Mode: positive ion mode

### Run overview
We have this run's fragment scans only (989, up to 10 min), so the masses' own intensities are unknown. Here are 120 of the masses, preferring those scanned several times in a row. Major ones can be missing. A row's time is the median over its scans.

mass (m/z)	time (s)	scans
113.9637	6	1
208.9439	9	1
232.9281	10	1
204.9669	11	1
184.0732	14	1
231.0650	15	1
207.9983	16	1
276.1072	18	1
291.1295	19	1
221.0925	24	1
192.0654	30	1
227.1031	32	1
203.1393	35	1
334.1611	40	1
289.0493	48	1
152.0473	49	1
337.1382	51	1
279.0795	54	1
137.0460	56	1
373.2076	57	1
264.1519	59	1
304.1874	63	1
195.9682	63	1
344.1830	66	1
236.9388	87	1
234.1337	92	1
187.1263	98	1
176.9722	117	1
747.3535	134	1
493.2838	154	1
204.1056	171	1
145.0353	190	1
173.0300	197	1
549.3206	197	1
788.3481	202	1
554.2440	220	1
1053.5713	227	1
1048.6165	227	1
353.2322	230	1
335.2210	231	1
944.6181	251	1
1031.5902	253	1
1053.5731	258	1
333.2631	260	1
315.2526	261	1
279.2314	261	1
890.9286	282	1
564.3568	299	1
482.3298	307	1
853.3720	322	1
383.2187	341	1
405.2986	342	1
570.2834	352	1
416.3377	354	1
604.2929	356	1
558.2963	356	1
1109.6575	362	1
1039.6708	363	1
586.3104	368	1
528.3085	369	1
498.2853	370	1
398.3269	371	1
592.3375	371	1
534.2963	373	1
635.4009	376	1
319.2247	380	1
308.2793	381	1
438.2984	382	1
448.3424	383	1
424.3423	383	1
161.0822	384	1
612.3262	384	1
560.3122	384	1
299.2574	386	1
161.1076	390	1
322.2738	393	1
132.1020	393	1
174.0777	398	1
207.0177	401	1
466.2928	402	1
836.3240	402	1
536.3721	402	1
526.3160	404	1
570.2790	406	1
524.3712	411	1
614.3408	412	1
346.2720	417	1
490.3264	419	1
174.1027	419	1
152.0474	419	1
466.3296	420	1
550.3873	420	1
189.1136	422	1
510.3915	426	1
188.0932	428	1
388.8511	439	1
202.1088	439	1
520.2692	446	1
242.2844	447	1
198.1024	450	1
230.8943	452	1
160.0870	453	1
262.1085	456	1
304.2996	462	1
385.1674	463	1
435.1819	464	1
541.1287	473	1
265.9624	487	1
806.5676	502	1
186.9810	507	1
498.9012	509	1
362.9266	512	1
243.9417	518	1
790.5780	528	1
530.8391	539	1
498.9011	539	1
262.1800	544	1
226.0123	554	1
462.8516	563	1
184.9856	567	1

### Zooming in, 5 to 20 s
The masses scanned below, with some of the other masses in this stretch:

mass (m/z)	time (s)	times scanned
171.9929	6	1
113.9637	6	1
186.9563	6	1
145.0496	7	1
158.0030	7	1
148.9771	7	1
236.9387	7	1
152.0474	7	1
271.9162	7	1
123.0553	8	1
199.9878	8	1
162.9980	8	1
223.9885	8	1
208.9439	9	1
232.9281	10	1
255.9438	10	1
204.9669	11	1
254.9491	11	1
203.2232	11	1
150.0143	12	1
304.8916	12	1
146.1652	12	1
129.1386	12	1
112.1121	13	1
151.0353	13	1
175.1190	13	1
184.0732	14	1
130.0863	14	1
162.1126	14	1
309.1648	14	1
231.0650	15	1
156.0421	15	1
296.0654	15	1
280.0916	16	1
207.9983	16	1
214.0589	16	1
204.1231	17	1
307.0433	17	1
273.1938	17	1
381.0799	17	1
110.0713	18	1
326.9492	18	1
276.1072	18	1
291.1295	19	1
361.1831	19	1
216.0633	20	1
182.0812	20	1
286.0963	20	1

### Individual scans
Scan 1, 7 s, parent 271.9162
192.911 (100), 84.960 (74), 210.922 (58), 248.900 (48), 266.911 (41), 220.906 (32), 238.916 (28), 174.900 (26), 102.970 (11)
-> Reads as inorganic or metal-containing ion. (p = 0.80)

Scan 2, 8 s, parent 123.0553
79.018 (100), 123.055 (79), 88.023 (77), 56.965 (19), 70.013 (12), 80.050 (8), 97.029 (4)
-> Ion C6H7N2O+, likely [M+H]+ of C6H6N2O; structure open.

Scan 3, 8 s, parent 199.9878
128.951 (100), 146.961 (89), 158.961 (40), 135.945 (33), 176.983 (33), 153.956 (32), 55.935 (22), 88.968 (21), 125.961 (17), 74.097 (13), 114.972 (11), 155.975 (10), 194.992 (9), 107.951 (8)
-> Reads as inorganic or metal-containing ion. (p = 0.80)

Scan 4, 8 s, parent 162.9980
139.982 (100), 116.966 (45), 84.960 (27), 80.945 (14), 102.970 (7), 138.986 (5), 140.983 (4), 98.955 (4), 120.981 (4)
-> Reads as inorganic or metal-containing ion. This scan alone may not settle the call. (p = 0.78)

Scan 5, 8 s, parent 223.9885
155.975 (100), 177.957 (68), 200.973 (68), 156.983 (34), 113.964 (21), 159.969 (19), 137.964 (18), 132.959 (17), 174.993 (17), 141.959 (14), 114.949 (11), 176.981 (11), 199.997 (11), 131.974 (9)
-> Reads as inorganic or metal-containing ion. (p = 0.80)

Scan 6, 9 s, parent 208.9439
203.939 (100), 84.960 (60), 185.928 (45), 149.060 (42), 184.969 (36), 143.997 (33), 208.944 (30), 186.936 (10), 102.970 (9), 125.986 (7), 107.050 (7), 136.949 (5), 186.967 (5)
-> Reads as inorganic or metal-containing ion. (p = 0.80)

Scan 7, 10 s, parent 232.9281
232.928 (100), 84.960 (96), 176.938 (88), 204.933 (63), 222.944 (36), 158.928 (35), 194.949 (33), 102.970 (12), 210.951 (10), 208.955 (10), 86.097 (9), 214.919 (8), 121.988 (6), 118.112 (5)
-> Reads as inorganic or metal-containing ion. (p = 0.80)

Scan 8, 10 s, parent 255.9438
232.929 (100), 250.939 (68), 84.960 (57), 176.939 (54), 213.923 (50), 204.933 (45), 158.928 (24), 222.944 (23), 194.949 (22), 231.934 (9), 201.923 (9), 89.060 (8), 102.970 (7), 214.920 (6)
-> Reads as inorganic or metal-containing ion. (p = 0.80)

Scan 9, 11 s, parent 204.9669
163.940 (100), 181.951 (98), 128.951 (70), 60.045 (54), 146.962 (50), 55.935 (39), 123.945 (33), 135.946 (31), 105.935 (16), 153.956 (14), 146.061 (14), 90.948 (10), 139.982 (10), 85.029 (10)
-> Reads as inorganic or metal-containing ion. (p = 0.80)

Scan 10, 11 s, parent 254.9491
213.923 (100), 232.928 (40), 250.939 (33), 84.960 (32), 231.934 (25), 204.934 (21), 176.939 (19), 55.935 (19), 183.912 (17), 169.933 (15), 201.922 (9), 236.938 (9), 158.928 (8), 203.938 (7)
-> Reads as inorganic or metal-containing ion. (p = 0.80)

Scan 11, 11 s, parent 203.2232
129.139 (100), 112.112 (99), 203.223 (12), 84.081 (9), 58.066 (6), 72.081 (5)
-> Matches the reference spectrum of Spermine. Formula C10H26N4, ion [M+H]+, structure NCCCNCCCCNCCCN.
Peak formulas, by exact mass:
- m/z 203.223 C10H27N4+ (precursor)
- m/z 129.139 C7H17N2+ (*CCCCNCCCN)
- m/z 84.081 C5H10N+
- m/z 72.081 C4H10N+
- m/z 58.066 C3H8N+

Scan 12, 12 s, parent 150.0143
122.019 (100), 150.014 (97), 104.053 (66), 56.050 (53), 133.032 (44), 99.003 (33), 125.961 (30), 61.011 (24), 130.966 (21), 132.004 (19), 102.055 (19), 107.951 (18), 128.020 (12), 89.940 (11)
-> Precursor loses H2O to 132.004, CO to 122.019.

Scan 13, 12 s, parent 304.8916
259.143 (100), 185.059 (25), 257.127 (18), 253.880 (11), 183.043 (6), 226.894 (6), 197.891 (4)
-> Reads as inorganic or metal-containing ion. This scan alone may not settle the call. (p = 0.63)

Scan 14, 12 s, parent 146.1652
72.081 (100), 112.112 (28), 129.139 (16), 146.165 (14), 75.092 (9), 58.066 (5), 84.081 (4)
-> [M+H]+ of spermidine (C7H19N3); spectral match. NCCCCNCCCN A positional isomer or stereoisomer could give the same spectrum.
Peak formulas, by exact mass:
- m/z 146.165 C7H20N3+ (precursor)
- m/z 129.139 C7H17N2+ (loss of NH3)
- m/z 75.092 C3H11N2+ (loss of C4H9N)
- m/z 72.081 C4H10N+ (*CCCCN)
- m/z 58.066 C3H8N+ (loss of C4H12N2)

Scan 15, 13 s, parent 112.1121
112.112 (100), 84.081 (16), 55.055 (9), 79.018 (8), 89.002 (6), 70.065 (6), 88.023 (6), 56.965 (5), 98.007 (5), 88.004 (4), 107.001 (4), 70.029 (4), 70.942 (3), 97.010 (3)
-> The ion is C7H14N+. May be an in-source fragment.

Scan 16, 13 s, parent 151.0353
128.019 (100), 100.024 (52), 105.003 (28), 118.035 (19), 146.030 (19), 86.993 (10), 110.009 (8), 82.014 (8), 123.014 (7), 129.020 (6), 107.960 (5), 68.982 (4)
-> Reads as magnesium adduct ion (MgC5H7N2O2+). (p = 0.79)

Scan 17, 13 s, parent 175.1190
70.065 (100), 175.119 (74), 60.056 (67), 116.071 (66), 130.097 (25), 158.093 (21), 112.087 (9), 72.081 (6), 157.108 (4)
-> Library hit: Arginine; C6H14N4O2; [M+H]+; N=C(N)NCCCC(N)C(=O)O.
Peak formulas, by exact mass:
- m/z 175.119 C6H15N4O2+ (precursor)
- m/z 158.093 C6H12N3O2+ (loss of NH3)
- m/z 157.108 C6H13N4O+ (loss of H2O)
- m/z 130.097 C5H12N3O+ (loss of CH3NO)
- m/z 116.071 C5H10NO2+ (*CCCC(N)C(=O)O)
- m/z 112.087 C5H10N3+ (loss of CH5NO2)
- m/z 72.081 C4H10N+
- m/z 70.065 C4H8N+

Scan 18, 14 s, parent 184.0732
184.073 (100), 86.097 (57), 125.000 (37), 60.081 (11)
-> [M]+ of Phosphocholine (C5H15NO4P); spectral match. C[N+](C)(C)CCOP(=O)(O)O No standard was run, so an isomer is possible.
Peak formulas, by exact mass:
- m/z 184.073 C5H15NO4P+ (precursor)
- m/z 125.000 C2H6O4P+ (loss of C3H9N)
- m/z 86.097 C5H12N+ (loss of H3PO4)
- m/z 60.081 C3H10N+ protonated trimethylamine

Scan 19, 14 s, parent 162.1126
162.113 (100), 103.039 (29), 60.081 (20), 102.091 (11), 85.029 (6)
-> The ion is C7H16NO3+. (p = 1.00).
Peak formulas, by exact mass:
- m/z 162.113 C7H16NO3+ (precursor)
- m/z 103.039 C4H7O3+ (loss of C3H9N)
- m/z 102.091 C5H12NO+ (loss of C2H4O2)
- m/z 85.029 C4H5O2+
- m/z 60.081 C3H10N+

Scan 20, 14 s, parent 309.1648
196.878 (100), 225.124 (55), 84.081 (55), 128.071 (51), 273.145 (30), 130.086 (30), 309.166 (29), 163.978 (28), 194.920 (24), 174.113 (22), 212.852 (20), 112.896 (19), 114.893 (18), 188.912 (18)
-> Ion formula probably C12H25N2O7+. Some main peaks are unassigned, so the spectrum may be mixed.

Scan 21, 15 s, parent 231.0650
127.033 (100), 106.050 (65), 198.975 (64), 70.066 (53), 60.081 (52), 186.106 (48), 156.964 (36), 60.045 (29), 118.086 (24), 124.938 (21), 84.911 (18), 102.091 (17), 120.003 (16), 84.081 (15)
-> Fragments with one fitting formula: 106.050 C3H8NO3+, 84.081 C5H10N+, 70.066 C4H8N+, 60.081 C3H10N+, 60.045 C2H6NO+. Often a marker: 84.081 (lysine or pipecolate immonium), 70.066 (proline immonium); isomers are possible.

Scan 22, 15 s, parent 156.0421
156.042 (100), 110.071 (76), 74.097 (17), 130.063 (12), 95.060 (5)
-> Reads as inorganic or metal-containing ion. This scan alone may not settle the call. (p = 0.78)

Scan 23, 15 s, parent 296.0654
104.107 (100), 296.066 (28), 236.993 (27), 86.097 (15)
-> C8H20NO6P, seen as [M+K]+; assigned to Glycero-3-phosphocholine, C[N+](C)(C)CCOP(=O)([O-])OCC(O)CO. (p = 0.95).
Peak formulas, by exact mass:
- m/z 296.066 C8H20KNO6P+ (precursor)
- m/z 236.993 C5H11KO6P+ (*CCOP(=O)([O-])OCC(O)CO)
- m/z 104.107 C5H14NO+ choline
- m/z 86.097 C5H12N+
Ranked candidates for C8H20NO6P [M+K]+:
- Glycero-3-phosphocholine, C[N+](C)(C)CCOP(=O)([O-])OCC(O)CO (95%)
- other (5%)

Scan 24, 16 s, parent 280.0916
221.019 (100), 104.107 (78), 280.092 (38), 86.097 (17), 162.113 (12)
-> Comes out with scan 23, and the two masses fit one molecule, C8H20NO6P, as [M+K]+ there and [M+Na]+ here. [M+Na]+, C8H20NO6P, O(CC[N+](C)(C)C)P(=O)([O-])OCC(O)CO, Glycero-3-phosphocholine [level 2].
Peak formulas, by exact mass:
- m/z 280.092 C8H20NNaO6P+ (precursor)
- m/z 221.019 C5H11NaO6P+ (*CCOP(=O)([O-])OCC(O)CO)
- m/z 104.107 C5H14NO+ choline
- m/z 86.097 C5H12N+

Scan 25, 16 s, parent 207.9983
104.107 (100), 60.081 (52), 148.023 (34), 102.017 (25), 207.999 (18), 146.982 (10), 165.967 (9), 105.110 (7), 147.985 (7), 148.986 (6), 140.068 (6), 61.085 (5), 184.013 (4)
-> Unassigned.

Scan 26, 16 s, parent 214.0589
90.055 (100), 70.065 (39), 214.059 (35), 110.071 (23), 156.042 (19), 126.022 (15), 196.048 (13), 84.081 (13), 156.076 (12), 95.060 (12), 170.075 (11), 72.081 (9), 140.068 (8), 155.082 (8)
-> Ion formula probably C6H13KN3O3+. This scan alone may not settle the call. (p = 0.74).
Peak formulas, by exact mass:
- m/z 214.059 C6H13KN3O3+ (precursor)
- m/z 196.048 C6H11KN3O2+ (loss of H2O)
- m/z 156.076 C6H10N3O2+
- m/z 156.042 C5H11KNO2+ (loss of CH2N2O)
- m/z 110.071 C5H8N3+
- m/z 95.060 C5H7N2+
- m/z 90.055 C3H8NO2+
- m/z 84.081 C5H10N+
- m/z 72.081 C4H10N+
- m/z 70.065 C4H8N+
Ranked candidates for C6H13N3O3 [M+K]+:
- Citrulline, NC(=O)NCCCC(N)C(=O)O (18%)
- other (82%)

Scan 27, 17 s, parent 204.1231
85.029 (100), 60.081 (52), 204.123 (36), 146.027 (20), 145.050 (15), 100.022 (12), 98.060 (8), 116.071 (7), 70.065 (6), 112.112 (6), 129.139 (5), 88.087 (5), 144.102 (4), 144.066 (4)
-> The ion is C9H18NO4+. (p = 1.00).
Peak formulas, by exact mass:
- m/z 204.123 C9H18NO4+ (precursor)
- m/z 145.050 C6H9O4+ (loss of C3H9N)
- m/z 144.102 C7H14NO2+ (loss of C2H4O2)
- m/z 144.066 C6H10NO3+ (loss of C3H8O)
- m/z 116.071 C5H10NO2+ (loss of C4H8O2)
- m/z 112.112 C7H14N+ (loss of C2H4O4)
- m/z 98.060 C5H8NO+
- m/z 85.029 C4H5O2+
- m/z 70.065 C4H8N+
- m/z 60.081 C3H10N+

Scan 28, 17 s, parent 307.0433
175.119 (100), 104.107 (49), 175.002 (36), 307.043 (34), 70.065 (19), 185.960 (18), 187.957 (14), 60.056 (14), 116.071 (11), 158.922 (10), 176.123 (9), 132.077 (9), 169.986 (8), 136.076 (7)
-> Precursor loses C5H8O4 to 175.002. Fragments with one fitting formula: 116.071 C5H10NO2+, 104.107 C5H14NO+, 70.065 C4H8N+. Often a marker: 104.107 (choline), 70.065 (proline immonium); isomers are possible.

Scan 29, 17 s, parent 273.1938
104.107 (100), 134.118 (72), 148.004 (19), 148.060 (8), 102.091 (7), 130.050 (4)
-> Fragments with one fitting formula: 134.118 C6H16NO2+, 104.107 C5H14NO+, 102.091 C5H12NO+. Often a marker: 104.107 (choline); isomers are possible.

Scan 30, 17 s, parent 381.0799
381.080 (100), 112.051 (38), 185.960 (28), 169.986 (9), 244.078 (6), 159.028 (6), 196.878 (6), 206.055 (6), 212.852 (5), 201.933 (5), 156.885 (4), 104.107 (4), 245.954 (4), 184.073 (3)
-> Fragments with one fitting formula: 112.051 C4H6N3O+, 104.107 C5H14NO+.

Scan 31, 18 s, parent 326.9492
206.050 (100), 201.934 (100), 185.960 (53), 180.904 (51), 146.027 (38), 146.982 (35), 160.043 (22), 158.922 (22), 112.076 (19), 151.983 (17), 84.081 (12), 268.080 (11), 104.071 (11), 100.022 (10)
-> Reads as inorganic or metal-containing ion. This scan alone may not settle the call. (p = 0.69)

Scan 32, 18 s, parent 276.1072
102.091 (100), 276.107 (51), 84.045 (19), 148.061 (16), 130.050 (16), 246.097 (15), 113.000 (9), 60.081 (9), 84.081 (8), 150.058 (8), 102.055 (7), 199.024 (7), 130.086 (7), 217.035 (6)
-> Ion formula probably C11H18NO7+. This ion alone may not settle the call. (p = 0.73).
Peak formulas, by exact mass:
- m/z 276.107 C11H18NO7+ (precursor)
- m/z 246.097 C10H16NO6+ (loss of CH2O)
- m/z 217.035 C8H9O7+ (loss of C3H9N)
- m/z 199.024 C8H7O6+
- m/z 148.061 C5H10NO4+
- m/z 130.086 C6H12NO2+
- m/z 130.050 C5H8NO3+
- m/z 102.091 C5H12NO+
- m/z 102.055 C4H8NO2+
- m/z 84.081 C5H10N+
- m/z 84.045 C4H6NO+
- m/z 60.081 C3H10N+

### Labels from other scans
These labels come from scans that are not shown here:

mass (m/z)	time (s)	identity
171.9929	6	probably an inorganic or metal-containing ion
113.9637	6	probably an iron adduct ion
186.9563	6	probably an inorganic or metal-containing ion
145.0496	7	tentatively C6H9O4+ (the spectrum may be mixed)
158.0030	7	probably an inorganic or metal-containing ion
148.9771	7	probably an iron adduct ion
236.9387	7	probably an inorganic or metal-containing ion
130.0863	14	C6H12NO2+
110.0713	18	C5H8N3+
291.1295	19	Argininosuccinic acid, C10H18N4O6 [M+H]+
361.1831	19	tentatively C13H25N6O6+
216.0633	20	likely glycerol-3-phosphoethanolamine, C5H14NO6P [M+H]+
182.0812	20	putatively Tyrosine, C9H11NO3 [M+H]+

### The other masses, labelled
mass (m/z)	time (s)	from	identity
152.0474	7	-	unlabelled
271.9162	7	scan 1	probably an inorganic or metal-containing ion
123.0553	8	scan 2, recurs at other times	probably C6H6N2O [M+H]+ (perhaps background, or a peak's tail)
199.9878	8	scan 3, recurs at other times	probably an inorganic or metal-containing ion (perhaps background, or a peak's tail)
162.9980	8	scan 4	probably an inorganic or metal-containing ion
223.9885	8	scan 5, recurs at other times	probably an inorganic or metal-containing ion (perhaps background, or a peak's tail)
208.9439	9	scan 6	probably an inorganic or metal-containing ion
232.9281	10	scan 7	probably an inorganic or metal-containing ion
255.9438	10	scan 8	probably an inorganic or metal-containing ion
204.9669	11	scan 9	probably an inorganic or metal-containing ion
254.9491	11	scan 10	probably an inorganic or metal-containing ion
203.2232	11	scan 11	putatively Spermine, C10H26N4 [M+H]+
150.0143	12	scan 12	unlabelled
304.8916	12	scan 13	probably an inorganic or metal-containing ion
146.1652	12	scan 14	putatively spermidine, C7H19N3 [M+H]+
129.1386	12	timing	probably [M+H-NH3]+ of the molecule that gives 146.1652 (putatively spermidine)
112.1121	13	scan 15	probably C7H14N+
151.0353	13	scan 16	probably a magnesium adduct ion
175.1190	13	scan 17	putatively Arginine, C6H14N4O2 [M+H]+
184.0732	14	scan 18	putatively Phosphocholine, C5H15NO4P [M]+
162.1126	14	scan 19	C7H16NO3+
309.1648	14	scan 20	tentatively C12H25N2O7+ (the spectrum may be mixed)
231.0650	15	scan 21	unlabelled
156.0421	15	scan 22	probably an inorganic or metal-containing ion
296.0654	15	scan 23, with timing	probably [M+K]+ of the molecule that gives 280.0916 (putatively Glycero-3-phosphocholine)
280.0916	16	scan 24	putatively Glycero-3-phosphocholine, C8H20NO6P [M+Na]+
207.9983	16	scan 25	unlabelled
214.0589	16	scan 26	tentatively C6H13KN3O3+
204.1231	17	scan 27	C9H18NO4+
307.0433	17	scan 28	unlabelled
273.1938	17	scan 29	unlabelled
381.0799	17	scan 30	unlabelled
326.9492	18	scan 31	probably an inorganic or metal-containing ion
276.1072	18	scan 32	tentatively C11H18NO7+
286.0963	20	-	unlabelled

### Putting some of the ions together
- At 12 s, 2 masses probably come from one molecule, putatively spermidine (C7H19N3): 146.1652 [M+H]+ and 129.1386 [M+H-NH3]+.
- At 16 s, 2 masses probably come from one molecule, putatively Glycero-3-phosphocholine (C8H20NO6P): 280.0916 [M+Na]+ and 296.0654 [M+K]+.